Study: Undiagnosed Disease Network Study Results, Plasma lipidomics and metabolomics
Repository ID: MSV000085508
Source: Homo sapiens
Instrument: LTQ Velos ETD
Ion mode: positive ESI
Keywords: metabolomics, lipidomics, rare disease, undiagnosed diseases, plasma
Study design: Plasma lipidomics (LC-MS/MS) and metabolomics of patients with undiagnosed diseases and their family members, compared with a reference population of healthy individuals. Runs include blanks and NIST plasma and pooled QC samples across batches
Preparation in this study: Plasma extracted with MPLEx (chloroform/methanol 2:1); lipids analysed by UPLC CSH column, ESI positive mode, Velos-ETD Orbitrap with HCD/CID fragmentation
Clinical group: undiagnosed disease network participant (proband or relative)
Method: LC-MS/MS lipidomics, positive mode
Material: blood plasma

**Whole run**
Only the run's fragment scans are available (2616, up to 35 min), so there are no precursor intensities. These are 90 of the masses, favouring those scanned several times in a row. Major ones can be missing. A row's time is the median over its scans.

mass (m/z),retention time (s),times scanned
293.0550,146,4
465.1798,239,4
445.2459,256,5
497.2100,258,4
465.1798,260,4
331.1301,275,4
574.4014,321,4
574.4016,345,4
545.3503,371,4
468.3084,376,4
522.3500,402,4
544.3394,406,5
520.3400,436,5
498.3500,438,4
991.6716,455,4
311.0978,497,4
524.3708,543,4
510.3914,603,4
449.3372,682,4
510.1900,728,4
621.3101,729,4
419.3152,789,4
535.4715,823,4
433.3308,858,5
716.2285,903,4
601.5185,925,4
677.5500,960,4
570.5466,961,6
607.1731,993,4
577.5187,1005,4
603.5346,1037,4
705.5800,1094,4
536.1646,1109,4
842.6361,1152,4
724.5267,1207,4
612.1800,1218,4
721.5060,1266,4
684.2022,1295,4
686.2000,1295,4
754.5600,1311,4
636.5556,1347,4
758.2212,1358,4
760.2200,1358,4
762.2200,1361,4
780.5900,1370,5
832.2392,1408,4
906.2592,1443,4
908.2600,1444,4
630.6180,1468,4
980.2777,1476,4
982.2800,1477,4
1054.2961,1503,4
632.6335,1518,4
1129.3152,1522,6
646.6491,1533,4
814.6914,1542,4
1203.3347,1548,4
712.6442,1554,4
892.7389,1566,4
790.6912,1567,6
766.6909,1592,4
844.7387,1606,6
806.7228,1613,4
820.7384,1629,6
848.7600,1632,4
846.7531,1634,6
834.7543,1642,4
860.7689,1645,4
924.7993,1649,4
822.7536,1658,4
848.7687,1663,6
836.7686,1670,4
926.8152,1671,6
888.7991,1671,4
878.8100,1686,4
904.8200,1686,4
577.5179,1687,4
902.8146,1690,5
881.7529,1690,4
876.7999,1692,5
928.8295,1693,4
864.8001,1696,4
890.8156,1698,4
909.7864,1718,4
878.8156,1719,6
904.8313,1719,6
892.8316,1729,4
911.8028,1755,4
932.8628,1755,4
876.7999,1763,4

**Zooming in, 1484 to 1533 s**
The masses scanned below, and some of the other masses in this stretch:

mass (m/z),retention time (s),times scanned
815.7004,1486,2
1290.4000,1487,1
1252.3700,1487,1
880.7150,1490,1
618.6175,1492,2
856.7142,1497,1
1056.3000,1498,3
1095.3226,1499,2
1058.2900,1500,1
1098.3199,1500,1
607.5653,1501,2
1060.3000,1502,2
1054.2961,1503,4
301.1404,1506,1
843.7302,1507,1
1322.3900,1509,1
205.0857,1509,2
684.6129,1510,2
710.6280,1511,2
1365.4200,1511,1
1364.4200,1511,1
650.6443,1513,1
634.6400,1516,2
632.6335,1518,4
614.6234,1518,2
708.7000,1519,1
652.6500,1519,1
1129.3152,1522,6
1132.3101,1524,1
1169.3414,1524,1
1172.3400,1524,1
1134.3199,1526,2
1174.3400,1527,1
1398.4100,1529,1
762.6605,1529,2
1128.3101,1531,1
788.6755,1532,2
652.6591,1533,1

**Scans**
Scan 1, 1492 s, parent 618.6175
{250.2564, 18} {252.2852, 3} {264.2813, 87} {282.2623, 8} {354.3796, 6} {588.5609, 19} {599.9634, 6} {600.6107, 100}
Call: Ion formula probably C41H80NO2+.

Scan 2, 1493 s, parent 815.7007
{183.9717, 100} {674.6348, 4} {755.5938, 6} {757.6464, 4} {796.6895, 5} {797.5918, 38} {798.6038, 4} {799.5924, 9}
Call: Ion formula probably C47H96N2O6P+. This scan alone may not settle the call. Much of the strong signal is not assigned to this ion.

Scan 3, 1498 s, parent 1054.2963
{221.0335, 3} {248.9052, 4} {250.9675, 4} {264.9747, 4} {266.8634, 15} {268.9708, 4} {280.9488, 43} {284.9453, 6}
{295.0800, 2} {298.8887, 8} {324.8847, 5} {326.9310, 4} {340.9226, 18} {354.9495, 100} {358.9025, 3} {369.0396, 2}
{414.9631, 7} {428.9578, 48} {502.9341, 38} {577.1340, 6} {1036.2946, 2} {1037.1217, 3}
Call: Likely siloxane background ion. This scan alone may not settle the call.

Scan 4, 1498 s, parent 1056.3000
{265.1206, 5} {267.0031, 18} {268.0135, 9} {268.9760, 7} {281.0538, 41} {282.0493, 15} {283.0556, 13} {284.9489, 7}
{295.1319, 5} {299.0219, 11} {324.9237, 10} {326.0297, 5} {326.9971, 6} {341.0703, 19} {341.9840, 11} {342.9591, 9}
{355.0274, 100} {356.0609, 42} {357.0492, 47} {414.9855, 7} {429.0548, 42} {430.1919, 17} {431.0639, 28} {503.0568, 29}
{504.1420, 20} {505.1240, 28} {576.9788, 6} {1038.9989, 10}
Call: Likely siloxane background ion. This scan alone may not settle the call.

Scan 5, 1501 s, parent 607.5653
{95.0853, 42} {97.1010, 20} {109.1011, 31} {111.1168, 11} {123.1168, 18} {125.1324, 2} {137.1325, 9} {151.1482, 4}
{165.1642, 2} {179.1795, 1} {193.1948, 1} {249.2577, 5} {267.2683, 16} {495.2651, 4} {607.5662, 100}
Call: Composition C39H75O4+; not identified further.
Fragment ions: 95.0853 C7H11+; 97.1010 C7H13+; 109.1011 C8H13+; 111.1168 C8H15+; 123.1168 C9H15+; 125.1324 C9H17+; 137.1325 C10H17+; 151.1482 C11H19+; 165.1642 C12H21+; 249.2577 C18H33+; 267.2683 C18H35O+; 607.5662 C39H75O4+ precursor

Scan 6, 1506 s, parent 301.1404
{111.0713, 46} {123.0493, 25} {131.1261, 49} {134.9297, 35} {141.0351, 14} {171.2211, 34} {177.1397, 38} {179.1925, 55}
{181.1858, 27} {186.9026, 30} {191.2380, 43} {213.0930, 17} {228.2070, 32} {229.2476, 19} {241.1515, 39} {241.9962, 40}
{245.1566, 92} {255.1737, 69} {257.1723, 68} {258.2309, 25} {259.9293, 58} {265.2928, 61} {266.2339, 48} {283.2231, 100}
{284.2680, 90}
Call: Composition C16H22NaO4+; not identified further. This ion alone may not settle the call.

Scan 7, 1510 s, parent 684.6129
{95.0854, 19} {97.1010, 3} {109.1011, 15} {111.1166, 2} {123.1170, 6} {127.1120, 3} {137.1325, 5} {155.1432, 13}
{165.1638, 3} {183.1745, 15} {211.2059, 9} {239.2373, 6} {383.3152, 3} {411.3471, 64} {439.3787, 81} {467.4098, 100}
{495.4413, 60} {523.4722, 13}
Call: Level 3: TG 38:0 | C41H78O6 | [M+NH4]+. Only the total of carbons and double bonds is known.
Fragment ions: 95.0854 C7H11+; 109.1011 C8H13+; 123.1170 C9H15+; 137.1325 C10H17+; 155.1432 C10H19O+; 183.1745 C12H23O+; 211.2059 C14H27O+; 239.2373 C16H31O+; 411.3471 C25H47O4+; 439.3787 C27H51O4+; 467.4098 C29H55O4+; 495.4413 C31H59O4+; 523.4722 C33H63O4+

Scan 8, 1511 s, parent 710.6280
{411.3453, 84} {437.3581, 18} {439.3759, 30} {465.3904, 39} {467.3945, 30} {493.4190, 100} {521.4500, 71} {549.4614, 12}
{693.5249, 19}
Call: Composition C43H84NO6+; not identified further. This scan alone may not settle the call. Much of the strong signal is not assigned to this ion.

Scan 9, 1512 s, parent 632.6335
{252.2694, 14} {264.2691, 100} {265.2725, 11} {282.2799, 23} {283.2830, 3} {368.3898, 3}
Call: Composition C42H82NO2+; not identified further.
Fragment ions: 252.2694 C17H34N+; 264.2691 C18H34N+; 282.2799 C18H36NO+

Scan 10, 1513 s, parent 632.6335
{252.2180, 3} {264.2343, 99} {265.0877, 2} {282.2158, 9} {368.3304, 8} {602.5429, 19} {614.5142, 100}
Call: Ion formula probably C42H82NO2+. This scan alone may not settle the call. Much of the strong signal is not assigned to this ion.

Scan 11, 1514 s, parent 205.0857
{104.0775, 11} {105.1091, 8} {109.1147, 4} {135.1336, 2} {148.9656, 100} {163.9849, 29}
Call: Ion formula probably C12H13O3+. This scan alone may not settle the call. Much of the strong signal is not assigned to this ion.

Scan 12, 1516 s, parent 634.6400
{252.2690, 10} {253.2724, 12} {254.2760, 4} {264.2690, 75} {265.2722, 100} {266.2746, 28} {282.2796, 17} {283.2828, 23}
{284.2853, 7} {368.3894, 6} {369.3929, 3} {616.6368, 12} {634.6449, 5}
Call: Ion formula probably C42H82NO2+. The selected precursor is its M+2 isotope peak.

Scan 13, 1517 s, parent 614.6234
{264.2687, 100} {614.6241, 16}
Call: Likely the lipid Cer 42:1;O2 (C42H83NO3, [M+H-2H2O]+).
Fragment ions: 264.2687 C18H34N+; 614.6241 C42H80NO+ precursor

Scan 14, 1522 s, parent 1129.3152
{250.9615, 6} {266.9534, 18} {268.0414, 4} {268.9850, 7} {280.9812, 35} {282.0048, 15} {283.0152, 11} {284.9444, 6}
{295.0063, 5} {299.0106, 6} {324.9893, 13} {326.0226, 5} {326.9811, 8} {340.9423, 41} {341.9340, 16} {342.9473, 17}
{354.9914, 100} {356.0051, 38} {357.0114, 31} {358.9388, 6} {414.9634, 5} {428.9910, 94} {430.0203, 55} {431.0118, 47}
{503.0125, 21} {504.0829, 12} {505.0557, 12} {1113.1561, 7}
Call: Likely siloxane background ion. This scan alone may not settle the call.

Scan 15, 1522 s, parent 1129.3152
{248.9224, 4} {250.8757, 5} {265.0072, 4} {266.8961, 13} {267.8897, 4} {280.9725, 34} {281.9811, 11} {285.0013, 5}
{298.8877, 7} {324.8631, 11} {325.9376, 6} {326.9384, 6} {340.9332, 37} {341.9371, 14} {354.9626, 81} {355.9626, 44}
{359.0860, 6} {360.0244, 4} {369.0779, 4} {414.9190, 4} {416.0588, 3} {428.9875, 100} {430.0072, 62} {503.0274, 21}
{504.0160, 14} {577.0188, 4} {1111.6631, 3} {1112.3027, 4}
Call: Likely siloxane background ion. This scan alone may not settle the call.

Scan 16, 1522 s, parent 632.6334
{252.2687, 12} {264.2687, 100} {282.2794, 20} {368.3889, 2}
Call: [M+H-H2O]+ of Cer 18:1;O2/24:0, C42H83NO3 (rule-based lipid annotation).
Fragment ions: 252.2687 C17H34N+; 264.2687 C18H34N+; 282.2794 C18H36NO+

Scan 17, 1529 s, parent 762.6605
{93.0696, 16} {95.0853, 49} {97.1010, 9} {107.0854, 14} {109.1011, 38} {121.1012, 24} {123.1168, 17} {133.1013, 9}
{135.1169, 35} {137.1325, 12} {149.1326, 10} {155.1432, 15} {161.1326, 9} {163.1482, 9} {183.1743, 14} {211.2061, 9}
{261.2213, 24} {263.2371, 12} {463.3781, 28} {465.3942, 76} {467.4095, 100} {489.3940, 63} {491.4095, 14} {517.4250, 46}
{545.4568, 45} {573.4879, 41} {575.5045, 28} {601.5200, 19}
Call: Level 3: TG 44:3 | C47H84O6 | [M+NH4]+.
Fragment ions: 93.0696 C7H9+; 95.0853 C7H11+; 97.1010 C7H13+; 107.0854 C8H11+; 109.1011 C8H13+; 121.1012 C9H13+; 123.1168 C9H15+; 133.1013 C10H13+; 135.1169 C10H15+; 137.1325 C10H17+; 149.1326 C11H17+; 155.1432 C10H19O+; 161.1326 C12H17+; 163.1482 C12H19+; 183.1743 C12H23O+; 211.2061 C14H27O+; 261.2213 C18H29O+; 263.2371 C18H31O+; 463.3781 C29H51O4+; 465.3942 C29H53O4+; 467.4095 C29H55O4+; 489.3940 C31H53O4+; 491.4095 C31H55O4+; 517.4250 C33H57O4+; 545.4568 C35H61O4+; 573.4879 C37H65O4+; 575.5045 C37H67O4+; 601.5200 C39H69O4+

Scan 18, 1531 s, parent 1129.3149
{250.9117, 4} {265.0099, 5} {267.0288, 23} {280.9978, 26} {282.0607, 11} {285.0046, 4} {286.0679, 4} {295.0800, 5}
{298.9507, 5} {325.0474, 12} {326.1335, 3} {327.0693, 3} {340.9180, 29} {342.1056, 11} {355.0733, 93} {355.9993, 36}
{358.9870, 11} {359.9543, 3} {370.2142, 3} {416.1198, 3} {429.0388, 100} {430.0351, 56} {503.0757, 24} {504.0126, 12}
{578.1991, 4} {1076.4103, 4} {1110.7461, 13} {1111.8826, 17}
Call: Likely siloxane background ion. This scan alone may not settle the call.

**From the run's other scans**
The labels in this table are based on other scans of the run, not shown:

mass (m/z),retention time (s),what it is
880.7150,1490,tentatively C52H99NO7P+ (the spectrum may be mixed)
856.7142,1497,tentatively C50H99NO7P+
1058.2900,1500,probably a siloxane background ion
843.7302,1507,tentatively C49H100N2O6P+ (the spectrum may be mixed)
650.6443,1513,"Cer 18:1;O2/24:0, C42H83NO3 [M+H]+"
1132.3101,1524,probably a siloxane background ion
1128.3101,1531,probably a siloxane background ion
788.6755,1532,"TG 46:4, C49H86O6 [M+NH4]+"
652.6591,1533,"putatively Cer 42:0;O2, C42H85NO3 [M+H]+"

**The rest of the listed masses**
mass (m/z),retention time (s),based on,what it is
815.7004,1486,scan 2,tentatively C47H96N2O6P+ (the spectrum may be mixed)
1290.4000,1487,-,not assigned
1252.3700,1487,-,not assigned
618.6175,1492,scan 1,tentatively C41H80NO2+
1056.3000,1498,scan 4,probably a siloxane background ion
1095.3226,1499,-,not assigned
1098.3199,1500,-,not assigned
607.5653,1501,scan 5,C39H75O4+
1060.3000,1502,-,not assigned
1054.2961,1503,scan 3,probably a siloxane background ion
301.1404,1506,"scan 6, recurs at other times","probably C16H22NaO4+ (perhaps background, or a peak's tail)"
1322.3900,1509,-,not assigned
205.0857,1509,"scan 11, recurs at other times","tentatively C12H13O3+ (the spectrum may be mixed) (perhaps background, or a peak's tail)"
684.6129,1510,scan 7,"TG 38:0, C41H78O6 [M+NH4]+"
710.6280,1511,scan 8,probably C43H84NO6+ (the spectrum may be mixed)
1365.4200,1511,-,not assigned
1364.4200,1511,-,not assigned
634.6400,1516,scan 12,perhaps an isotope peak of C42H82NO2+
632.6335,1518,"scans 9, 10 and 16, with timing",probably [M+H-H2O]+ of the molecule that gives 650.6443 (Cer 18:1;O2/24:0)
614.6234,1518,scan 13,"likely Cer 42:1;O2, C42H83NO3 [M+H-2H2O]+"
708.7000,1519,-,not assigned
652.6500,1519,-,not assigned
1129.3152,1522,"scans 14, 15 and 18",probably a siloxane background ion
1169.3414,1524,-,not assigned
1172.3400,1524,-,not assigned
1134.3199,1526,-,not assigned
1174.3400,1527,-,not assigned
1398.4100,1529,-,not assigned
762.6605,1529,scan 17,"TG 44:3, C47H84O6 [M+NH4]+"

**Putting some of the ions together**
- At 1513 s, 2 masses probably come from one molecule, Cer 18:1;O2/24:0 (C42H83NO3): 650.6443 [M+H]+ and 632.6335 [M+H-H2O]+.